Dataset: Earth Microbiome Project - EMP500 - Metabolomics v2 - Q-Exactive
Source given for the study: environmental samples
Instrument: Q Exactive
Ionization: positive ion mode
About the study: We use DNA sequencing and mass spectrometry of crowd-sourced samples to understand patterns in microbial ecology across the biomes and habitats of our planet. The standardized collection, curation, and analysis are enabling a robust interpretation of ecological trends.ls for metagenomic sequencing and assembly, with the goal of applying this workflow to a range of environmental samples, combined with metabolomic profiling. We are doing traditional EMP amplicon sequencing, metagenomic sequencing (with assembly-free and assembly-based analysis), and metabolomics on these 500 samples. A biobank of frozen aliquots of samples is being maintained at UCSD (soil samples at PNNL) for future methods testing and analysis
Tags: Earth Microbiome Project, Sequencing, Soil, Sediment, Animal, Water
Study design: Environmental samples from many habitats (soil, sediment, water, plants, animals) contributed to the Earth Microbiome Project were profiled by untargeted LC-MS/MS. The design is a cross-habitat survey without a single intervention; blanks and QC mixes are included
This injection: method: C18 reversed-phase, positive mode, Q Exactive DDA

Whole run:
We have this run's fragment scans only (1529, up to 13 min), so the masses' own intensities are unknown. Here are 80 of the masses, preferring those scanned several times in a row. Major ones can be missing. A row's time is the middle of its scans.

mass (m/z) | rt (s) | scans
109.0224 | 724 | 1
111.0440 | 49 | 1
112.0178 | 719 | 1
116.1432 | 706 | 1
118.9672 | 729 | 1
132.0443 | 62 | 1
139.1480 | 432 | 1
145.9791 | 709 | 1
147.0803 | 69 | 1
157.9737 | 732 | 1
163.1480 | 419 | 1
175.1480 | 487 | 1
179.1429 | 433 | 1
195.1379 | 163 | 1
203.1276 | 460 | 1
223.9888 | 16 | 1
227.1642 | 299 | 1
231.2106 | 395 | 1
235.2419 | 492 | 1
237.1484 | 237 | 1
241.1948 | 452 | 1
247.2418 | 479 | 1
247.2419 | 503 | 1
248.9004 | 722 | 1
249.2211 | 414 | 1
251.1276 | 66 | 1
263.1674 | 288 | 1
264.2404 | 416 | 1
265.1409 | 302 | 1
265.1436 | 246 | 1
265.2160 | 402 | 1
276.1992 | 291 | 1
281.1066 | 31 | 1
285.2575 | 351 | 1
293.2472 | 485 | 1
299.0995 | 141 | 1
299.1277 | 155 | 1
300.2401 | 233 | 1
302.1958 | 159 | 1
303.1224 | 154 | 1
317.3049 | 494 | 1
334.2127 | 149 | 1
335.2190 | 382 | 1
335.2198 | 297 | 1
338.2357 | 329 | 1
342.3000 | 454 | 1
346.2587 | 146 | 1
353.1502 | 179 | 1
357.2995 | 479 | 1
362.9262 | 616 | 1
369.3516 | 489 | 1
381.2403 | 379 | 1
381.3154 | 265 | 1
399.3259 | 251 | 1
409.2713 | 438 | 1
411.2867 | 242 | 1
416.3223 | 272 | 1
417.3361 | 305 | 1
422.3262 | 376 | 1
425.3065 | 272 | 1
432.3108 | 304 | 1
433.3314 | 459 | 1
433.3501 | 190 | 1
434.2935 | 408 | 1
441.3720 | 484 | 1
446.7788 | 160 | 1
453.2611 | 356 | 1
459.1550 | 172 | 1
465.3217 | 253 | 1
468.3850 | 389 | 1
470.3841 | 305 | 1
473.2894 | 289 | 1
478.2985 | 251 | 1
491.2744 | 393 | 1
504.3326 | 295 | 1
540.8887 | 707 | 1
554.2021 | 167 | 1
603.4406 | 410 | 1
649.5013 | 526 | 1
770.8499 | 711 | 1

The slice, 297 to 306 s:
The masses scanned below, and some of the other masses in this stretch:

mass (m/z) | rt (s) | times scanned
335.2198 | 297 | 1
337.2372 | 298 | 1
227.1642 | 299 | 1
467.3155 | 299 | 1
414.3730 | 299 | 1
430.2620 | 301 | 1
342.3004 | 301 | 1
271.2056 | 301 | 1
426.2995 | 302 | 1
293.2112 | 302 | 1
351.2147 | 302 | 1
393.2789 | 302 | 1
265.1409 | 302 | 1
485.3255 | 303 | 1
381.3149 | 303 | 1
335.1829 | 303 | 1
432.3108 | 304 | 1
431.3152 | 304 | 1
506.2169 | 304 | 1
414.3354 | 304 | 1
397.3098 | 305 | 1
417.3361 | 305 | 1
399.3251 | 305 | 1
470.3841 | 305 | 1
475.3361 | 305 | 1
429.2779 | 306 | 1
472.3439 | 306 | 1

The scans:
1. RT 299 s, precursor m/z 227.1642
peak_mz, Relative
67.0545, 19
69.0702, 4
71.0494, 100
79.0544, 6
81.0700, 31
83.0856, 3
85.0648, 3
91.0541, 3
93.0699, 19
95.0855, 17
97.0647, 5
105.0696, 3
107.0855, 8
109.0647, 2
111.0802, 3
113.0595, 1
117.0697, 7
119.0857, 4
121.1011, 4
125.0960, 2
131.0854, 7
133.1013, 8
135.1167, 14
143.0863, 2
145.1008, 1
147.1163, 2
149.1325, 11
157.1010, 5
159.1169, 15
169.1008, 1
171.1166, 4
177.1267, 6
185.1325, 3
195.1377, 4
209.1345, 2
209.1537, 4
Composition C13H23O3+; not identified further. (p = 1.00). Likely class: Fatty Acyls.
Peak formulas, by exact mass: 177.1267: C12H17O+; 159.1169: C12H15+; 157.1010: C12H13+; 149.1325: C11H17+ (loss of C2H6O3); 133.1013: C10H13+; 131.0854: C10H11+; 117.0697: C9H9+; 107.0855: C8H11+; 97.0647: C6H9O+; 95.0855: C7H11+; 93.0699: C7H9+; 81.0700: C6H9+; 79.0544: C6H7+; 71.0494: C4H7O+; 67.0545: C5H7+

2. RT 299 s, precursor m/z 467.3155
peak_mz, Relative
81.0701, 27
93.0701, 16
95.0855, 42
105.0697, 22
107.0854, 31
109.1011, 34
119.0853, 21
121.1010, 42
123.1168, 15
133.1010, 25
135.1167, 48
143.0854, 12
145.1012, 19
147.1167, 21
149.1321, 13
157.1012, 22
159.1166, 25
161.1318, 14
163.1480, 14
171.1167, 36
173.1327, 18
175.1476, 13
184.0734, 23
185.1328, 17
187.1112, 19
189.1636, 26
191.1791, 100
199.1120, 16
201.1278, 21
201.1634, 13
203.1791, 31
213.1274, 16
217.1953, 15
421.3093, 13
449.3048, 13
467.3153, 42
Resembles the [M+H-H2O]+ spectrum of enoxolone (CC1(C(=O)O)CCC2(C)CCC3(C)C(=CC(=O)C4C5(C)CCC(O)C(C)(C)C5CCC43C)C2C1, m/z 453.3363); the precursor differs by +O -H2. That gives C30H43O4+. The link is tentative.
Peak formulas, by exact mass: 467.3153: C30H43O4+ precursor; 449.3048: C30H41O3+ (loss of H2O); 421.3093: C29H41O2+ (loss of CH2O2); 213.1274: C15H17O+; 201.1634: C15H21+; 201.1278: C14H17O+; 199.1120: C14H15O+; 189.1636: C14H21+; 187.1112: C13H15O+; 185.1328: C14H17+; 175.1476: C13H19+; 173.1327: C13H17+; 171.1167: C13H15+; 163.1480: C12H19+; 161.1318: C12H17+; 159.1166: C12H15+; 157.1012: C12H13+; 149.1321: C11H17+; 147.1167: C11H15+; 145.1012: C11H13+; 143.0854: C11H11+; 133.1010: C10H13+; 123.1168: C9H15+; 119.0853: C9H11+; 109.1011: C8H13+; 107.0854: C8H11+; 105.0697: C8H9+; 95.0855: C7H11+; 93.0701: C7H9+; 81.0701: C6H9+

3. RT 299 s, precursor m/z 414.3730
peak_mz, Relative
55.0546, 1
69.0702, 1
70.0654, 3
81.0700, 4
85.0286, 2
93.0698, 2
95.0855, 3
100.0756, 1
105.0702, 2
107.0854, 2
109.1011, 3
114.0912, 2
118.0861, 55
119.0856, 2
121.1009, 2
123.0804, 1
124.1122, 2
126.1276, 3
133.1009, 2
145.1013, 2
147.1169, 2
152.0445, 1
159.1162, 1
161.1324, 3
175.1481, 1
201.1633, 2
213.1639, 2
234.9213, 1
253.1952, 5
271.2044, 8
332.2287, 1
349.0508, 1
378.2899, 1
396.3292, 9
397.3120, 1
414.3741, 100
Best ion formula, uncertain: C28H48NO+. This spectrum alone may not be enough to confirm it.

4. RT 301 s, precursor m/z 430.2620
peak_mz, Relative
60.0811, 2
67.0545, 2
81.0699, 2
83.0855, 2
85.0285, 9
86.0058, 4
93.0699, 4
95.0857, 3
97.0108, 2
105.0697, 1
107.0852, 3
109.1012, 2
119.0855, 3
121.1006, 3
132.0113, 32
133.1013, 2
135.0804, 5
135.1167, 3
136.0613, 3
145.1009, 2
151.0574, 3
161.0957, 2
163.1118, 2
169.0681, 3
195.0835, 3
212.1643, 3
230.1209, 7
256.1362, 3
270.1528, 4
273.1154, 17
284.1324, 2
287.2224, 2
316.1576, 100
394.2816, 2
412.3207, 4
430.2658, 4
Level 4: C22H40NO5S+.
Peak formulas, by exact mass: 430.2658: C22H40NO5S+ precursor; 316.1576: C15H26NO4S+; 273.1154: C13H21O4S+; 270.1528: C14H24NO2S+; 230.1209: C11H20NO2S+; 135.0804: C9H11O+; 132.0113: C4H6NO2S+; 86.0058: C3H4NS+; 85.0285: C4H5O2+

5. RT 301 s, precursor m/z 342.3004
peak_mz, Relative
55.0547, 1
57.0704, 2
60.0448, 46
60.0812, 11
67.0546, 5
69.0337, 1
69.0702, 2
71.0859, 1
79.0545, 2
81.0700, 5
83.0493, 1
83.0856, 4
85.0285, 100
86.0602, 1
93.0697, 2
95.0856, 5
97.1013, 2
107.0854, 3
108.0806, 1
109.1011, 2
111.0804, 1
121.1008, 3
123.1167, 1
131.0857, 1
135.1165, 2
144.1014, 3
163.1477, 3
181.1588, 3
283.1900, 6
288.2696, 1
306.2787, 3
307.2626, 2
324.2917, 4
Composition C20H40NO3+; not identified further. (p = 1.00).
Peak formulas, by exact mass: 95.0856: C7H11+; 85.0285: C4H5O2+; 83.0856: C6H11+; 81.0700: C6H9+; 67.0546: C5H7+; 60.0812: C3H10N+; 60.0448: C2H6NO+

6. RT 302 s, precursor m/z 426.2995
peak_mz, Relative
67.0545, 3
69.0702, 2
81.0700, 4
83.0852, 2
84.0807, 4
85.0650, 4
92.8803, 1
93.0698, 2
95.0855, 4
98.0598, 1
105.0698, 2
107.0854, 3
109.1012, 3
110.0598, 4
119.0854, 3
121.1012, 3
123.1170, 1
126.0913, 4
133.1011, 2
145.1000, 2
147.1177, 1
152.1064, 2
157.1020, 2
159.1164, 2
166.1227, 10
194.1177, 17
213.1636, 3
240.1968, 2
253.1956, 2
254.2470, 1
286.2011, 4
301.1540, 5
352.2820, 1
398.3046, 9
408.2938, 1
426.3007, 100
Best ion formula, uncertain: C27H40NO3+. This scan alone may not settle the call. (p = 0.69).
Peak formulas, by exact mass: 426.3007: C27H40NO3+ precursor; 398.3046: C26H40NO2+ (loss of CO); 254.2470: C16H32NO+; 253.1956: C19H25+; 213.1636: C16H21+; 194.1177: C11H16NO2+; 166.1227: C10H16NO+; 159.1164: C12H15+; 157.1020: C12H13+; 152.1064: C9H14NO+; 147.1177: C11H15+; 133.1011: C10H13+; 126.0913: C7H12NO+; 123.1170: C9H15+; 119.0854: C9H11+; 110.0598: C6H8NO+; 109.1012: C8H13+; 107.0854: C8H11+; 105.0698: C8H9+; 98.0598: C5H8NO+; 95.0855: C7H11+; 93.0698: C7H9+; 85.0650: C5H9O+; 84.0807: C5H10N+; 83.0852: C6H11+; 81.0700: C6H9+; 69.0702: C5H9+; 67.0545: C5H7+
Candidates for C27H39NO3 [M+H]+, with the chance of each: CC1CN=C(C(=O)C(C)C2CCC3C4CC(=O)C5CC(=O)CCC5(C)C4CCC23C)C1, p=15%; Jervine, CC1=C2C(=O)C3C(CC=C4CC(O)CCC43C)C2CCC12OC1CC(C)CNC1C2C, p=8%; not listed, p=77%

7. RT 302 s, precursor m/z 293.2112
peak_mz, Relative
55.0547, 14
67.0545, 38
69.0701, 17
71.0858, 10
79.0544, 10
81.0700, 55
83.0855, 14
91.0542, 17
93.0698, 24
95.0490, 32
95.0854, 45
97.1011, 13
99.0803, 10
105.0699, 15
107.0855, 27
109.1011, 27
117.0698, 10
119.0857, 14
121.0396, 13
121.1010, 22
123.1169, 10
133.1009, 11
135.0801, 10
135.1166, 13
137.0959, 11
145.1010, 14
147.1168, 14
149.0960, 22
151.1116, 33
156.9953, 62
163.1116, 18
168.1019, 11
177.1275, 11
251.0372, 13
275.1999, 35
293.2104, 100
Composition C18H29O3+; not identified further. (p = 1.00). Likely class: Fatty Acyls.
Peak formulas, by exact mass: 293.2104: C18H29O3+ precursor; 275.1999: C18H27O2+ (loss of H2O); 177.1275: C12H17O+; 163.1116: C11H15O+; 151.1116: C10H15O+; 149.0960: C10H13O+; 147.1168: C11H15+; 145.1010: C11H13+; 137.0959: C9H13O+; 135.0801: C9H11O+; 133.1009: C10H13+; 123.1169: C9H15+; 119.0857: C9H11+; 117.0698: C9H9+; 109.1011: C8H13+; 107.0855: C8H11+; 105.0699: C8H9+; 99.0803: C6H11O+; 97.1011: C7H13+; 95.0854: C7H11+; 95.0490: C6H7O+; 93.0698: C7H9+; 91.0542: C7H7+; 83.0855: C6H11+; 81.0700: C6H9+; 79.0544: C6H7+; 71.0858: C5H11+; 69.0701: C5H9+; 67.0545: C5H7+; 55.0547: C4H7+

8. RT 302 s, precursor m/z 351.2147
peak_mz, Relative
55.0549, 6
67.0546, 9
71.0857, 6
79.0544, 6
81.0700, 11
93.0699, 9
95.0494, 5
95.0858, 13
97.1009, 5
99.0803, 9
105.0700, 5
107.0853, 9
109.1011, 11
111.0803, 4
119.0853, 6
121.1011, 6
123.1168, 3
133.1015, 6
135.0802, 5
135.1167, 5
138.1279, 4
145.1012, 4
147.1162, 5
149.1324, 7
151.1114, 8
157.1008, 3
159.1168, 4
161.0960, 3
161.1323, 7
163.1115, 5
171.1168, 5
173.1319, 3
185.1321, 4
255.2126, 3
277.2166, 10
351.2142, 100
Best ion formula, uncertain: C18H32NaO5+. (p = 0.72).
Peak formulas, by exact mass: 351.2142: C18H32NaO5+ precursor; 277.2166: C18H29O2+; 185.1321: C14H17+; 173.1319: C13H17+; 171.1168: C13H15+; 163.1115: C11H15O+; 161.1323: C12H17+; 161.0960: C11H13O+; 159.1168: C12H15+; 157.1008: C12H13+; 151.1114: C10H15O+; 149.1324: C11H17+; 147.1162: C11H15+; 145.1012: C11H13+; 135.0802: C9H11O+; 133.1015: C10H13+; 123.1168: C9H15+; 119.0853: C9H11+; 111.0803: C7H11O+; 109.1011: C8H13+; 107.0853: C8H11+; 105.0700: C8H9+; 99.0803: C6H11O+; 97.1009: C7H13+; 95.0858: C7H11+; 95.0494: C6H7O+; 93.0699: C7H9+; 81.0700: C6H9+; 79.0544: C6H7+; 71.0857: C5H11+; 67.0546: C5H7+; 55.0549: C4H7+

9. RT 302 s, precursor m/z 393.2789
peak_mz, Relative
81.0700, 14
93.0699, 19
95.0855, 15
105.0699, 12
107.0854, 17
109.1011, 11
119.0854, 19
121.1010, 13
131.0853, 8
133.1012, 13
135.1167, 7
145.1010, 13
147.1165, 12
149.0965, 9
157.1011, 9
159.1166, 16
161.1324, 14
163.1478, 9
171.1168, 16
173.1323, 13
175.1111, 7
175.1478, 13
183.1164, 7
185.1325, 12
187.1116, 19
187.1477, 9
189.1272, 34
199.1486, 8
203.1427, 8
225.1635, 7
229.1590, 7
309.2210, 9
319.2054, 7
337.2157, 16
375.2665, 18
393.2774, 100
Best ion formula, uncertain: C27H37O2+. (p = 0.90).
Peak formulas, by exact mass: 393.2774: C27H37O2+ precursor; 337.2157: C23H29O2+ (loss of C4H8); 319.2054: C23H27O+ (loss of C4H10O); 309.2210: C22H29O+ (loss of C5H8O); 229.1590: C16H21O+; 225.1635: C17H21+; 203.1427: C14H19O+; 199.1486: C15H19+; 189.1272: C13H17O+; 187.1477: C14H19+; 187.1116: C13H15O+; 185.1325: C14H17+; 183.1164: C14H15+; 175.1478: C13H19+; 175.1111: C12H15O+; 173.1323: C13H17+; 171.1168: C13H15+; 163.1478: C12H19+; 161.1324: C12H17+; 159.1166: C12H15+; 157.1011: C12H13+; 149.0965: C10H13O+; 147.1165: C11H15+; 145.1010: C11H13+; 133.1012: C10H13+; 131.0853: C10H11+; 119.0854: C9H11+; 109.1011: C8H13+; 107.0854: C8H11+; 105.0699: C8H9+; 95.0855: C7H11+; 93.0699: C7H9+; 81.0700: C6H9+

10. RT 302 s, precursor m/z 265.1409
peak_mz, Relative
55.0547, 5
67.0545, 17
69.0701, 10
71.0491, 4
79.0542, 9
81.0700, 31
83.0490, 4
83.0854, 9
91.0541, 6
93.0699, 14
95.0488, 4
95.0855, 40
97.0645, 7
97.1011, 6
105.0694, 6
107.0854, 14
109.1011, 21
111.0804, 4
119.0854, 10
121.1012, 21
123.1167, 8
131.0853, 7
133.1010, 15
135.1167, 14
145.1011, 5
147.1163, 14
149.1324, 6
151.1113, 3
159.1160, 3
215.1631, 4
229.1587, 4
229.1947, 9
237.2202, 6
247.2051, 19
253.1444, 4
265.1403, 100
Best ion formula, uncertain: C13H22NaO4+. (p = 0.65).
Peak formulas, by exact mass: 265.1403: C13H22NaO4+ precursor; 159.1160: C12H15+; 151.1113: C10H15O+; 149.1324: C11H17+; 147.1163: C11H15+; 145.1011: C11H13+; 133.1010: C10H13+; 131.0853: C10H11+; 123.1167: C9H15+; 119.0854: C9H11+; 111.0804: C7H11O+; 109.1011: C8H13+; 107.0854: C8H11+; 105.0694: C8H9+; 97.1011: C7H13+; 97.0645: C6H9O+; 95.0855: C7H11+; 95.0488: C6H7O+; 93.0699: C7H9+; 91.0541: C7H7+; 83.0854: C6H11+; 83.0490: C5H7O+; 81.0700: C6H9+; 79.0542: C6H7+; 71.0491: C4H7O+; 69.0701: C5H9+; 67.0545: C5H7+; 55.0547: C4H7+

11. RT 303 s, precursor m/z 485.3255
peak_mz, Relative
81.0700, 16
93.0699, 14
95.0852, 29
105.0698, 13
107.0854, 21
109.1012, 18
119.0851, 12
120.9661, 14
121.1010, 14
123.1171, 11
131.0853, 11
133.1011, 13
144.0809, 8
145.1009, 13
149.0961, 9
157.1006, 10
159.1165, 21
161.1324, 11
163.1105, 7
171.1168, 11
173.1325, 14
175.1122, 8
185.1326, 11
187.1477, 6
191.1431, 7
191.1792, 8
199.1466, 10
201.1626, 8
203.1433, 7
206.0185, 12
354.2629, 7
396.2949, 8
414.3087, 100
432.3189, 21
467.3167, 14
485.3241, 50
Composition C30H45O5+; not identified further. This scan alone may not settle the call. (p = 0.97).
Peak formulas, by exact mass: 485.3241: C30H45O5+ precursor; 467.3167: C30H43O4+ (loss of H2O); 203.1433: C14H19O+; 191.1792: C14H23+; 191.1431: C13H19O+; 187.1477: C14H19+; 185.1326: C14H17+; 175.1122: C12H15O+; 173.1325: C13H17+; 171.1168: C13H15+; 161.1324: C12H17+; 159.1165: C12H15+; 157.1006: C12H13+; 149.0961: C10H13O+; 145.1009: C11H13+; 133.1011: C10H13+; 131.0853: C10H11+; 123.1171: C9H15+; 119.0851: C9H11+; 109.1012: C8H13+; 107.0854: C8H11+; 105.0698: C8H9+; 95.0852: C7H11+; 93.0699: C7H9+; 81.0700: C6H9+

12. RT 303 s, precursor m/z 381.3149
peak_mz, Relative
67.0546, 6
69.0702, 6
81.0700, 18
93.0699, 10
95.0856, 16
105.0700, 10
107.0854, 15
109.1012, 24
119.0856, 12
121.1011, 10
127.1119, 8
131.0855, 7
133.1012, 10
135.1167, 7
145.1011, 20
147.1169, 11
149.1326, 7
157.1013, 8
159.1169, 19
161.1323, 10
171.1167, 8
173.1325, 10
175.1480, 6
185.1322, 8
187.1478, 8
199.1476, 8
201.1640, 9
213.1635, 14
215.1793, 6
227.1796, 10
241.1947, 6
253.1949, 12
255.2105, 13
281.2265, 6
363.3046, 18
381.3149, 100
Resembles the [M+H-H2O]+ spectrum of 24-oxocholesterol (LMST01010133) (CC(C)C(=O)CCC(C)C1CCC2C3CC=C4CC(O)CCC4(C)C3CCC12C, m/z 383.3308); the precursor differs by -H2. That gives C27H41O+. The link is tentative.
Peak formulas, by exact mass: 381.3149: C27H41O+ precursor; 363.3046: C27H39+ (loss of H2O); 255.2105: C19H27+; 253.1949: C19H25+; 241.1947: C18H25+; 227.1796: C17H23+; 215.1793: C16H23+; 213.1635: C16H21+; 201.1640: C15H21+; 199.1476: C15H19+; 187.1478: C14H19+; 185.1322: C14H17+; 175.1480: C13H19+; 173.1325: C13H17+; 171.1167: C13H15+; 161.1323: C12H17+; 159.1169: C12H15+; 157.1013: C12H13+; 149.1326: C11H17+; 147.1169: C11H15+; 145.1011: C11H13+; 133.1012: C10H13+; 131.0855: C10H11+; 127.1119: C8H15O+; 119.0856: C9H11+; 109.1012: C8H13+; 107.0854: C8H11+; 105.0700: C8H9+; 95.0856: C7H11+; 93.0699: C7H9+; 81.0700: C6H9+; 69.0702: C5H9+; 67.0546: C5H7+

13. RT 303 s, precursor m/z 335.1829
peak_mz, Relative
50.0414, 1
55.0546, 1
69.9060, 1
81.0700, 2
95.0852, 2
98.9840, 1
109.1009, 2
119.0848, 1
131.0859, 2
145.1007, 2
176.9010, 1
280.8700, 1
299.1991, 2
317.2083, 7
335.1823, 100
Best ion formula, uncertain: C17H28NaO5+. Another ion of the same compound would help confirm this.

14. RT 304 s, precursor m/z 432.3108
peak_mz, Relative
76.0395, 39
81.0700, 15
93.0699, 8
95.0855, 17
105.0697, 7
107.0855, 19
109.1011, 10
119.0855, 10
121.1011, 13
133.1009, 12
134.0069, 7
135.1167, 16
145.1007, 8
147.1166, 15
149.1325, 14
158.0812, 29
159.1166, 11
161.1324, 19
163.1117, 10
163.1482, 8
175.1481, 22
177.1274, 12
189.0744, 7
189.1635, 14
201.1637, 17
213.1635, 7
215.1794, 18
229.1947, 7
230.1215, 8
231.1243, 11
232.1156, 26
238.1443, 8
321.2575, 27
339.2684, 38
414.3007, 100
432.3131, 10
[M+H-H2O]+, C26H43NO5, CC(CCC(=O)NCC(=O)O)C1CCC2C3C(O)CC4CC(O)CCC4(C)C3CCC12C, Glycoursodeoxycholic acid [level 2]. Belongs to Lipids and lipid-like molecules > Steroids and steroid derivatives.
Peak formulas, by exact mass: 432.3131: C26H42NO4+ precursor; 414.3007: C26H40NO3+ (loss of H2O); 339.2684: C24H35O+ (loss of C2H7NO3); 321.2575: C24H33+; 238.1443: C13H20NO3+; 229.1947: C17H25+; 215.1794: C16H23+; 213.1635: C16H21+; 201.1637: C15H21+; 189.1635: C14H21+; 177.1274: C12H17O+; 175.1481: C13H19+; 163.1482: C12H19+; 163.1117: C11H15O+; 161.1324: C12H17+; 159.1166: C12H15+; 158.0812: C7H12NO3+ (piece *C(C)CCC(=O)NCC(=O)O); 149.1325: C11H17+; 147.1166: C11H15+; 145.1007: C11H13+; 133.1009: C10H13+; 119.0855: C9H11+; 109.1011: C8H13+; 107.0855: C8H11+; 105.0697: C8H9+; 95.0855: C7H11+; 93.0699: C7H9+; 81.0700: C6H9+; 76.0395: C2H6NO2+

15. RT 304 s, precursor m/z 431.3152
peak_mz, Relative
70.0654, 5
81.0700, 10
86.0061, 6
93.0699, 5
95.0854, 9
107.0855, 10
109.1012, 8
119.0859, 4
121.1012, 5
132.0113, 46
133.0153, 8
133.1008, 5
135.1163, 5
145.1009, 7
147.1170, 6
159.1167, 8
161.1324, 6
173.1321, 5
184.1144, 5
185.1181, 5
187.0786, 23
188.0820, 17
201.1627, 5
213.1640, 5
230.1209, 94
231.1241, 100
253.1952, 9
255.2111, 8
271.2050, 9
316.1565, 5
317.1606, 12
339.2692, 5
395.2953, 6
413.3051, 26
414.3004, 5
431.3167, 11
Composition C27H43O4+; not identified further. This scan alone may not settle the call. Some main peaks are unassigned, so the spectrum may be mixed.

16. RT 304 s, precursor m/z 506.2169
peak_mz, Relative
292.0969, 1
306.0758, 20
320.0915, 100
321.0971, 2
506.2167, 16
Best ion formula, uncertain: C29H32NO7+. (p = 0.73).
Peak formulas, by exact mass: 506.2167: C29H32NO7+ precursor; 320.0915: C19H14NO4+; 306.0758: C18H12NO4+

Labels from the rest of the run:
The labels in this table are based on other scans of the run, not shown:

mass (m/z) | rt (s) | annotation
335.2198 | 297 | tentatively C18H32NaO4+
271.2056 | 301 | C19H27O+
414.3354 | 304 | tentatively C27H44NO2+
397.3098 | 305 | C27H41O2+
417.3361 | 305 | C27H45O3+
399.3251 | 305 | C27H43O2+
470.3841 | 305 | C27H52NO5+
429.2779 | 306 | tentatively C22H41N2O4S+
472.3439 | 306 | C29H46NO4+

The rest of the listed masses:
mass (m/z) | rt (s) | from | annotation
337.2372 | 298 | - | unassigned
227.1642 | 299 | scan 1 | C13H23O3+
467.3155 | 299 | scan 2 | C30H43O4+
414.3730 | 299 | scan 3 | tentatively C28H48NO+
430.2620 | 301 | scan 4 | C22H40NO5S+
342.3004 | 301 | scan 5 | C20H40NO3+
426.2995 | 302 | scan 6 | tentatively C27H40NO3+
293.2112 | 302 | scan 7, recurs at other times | C18H29O3+ (perhaps background, or a peak's tail)
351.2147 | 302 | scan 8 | tentatively C18H32NaO5+
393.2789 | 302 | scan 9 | tentatively C27H37O2+
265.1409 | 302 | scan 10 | tentatively C13H22NaO4+
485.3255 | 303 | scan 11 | probably C30H45O5+
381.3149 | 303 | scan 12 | C27H41O+
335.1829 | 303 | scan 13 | tentatively C17H28NaO5+
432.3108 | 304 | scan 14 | putatively Glycoursodeoxycholic acid, C26H43NO5 [M+H-H2O]+
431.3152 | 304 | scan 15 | probably C27H43O4+ (the spectrum may be mixed)
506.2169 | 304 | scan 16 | tentatively C29H32NO7+
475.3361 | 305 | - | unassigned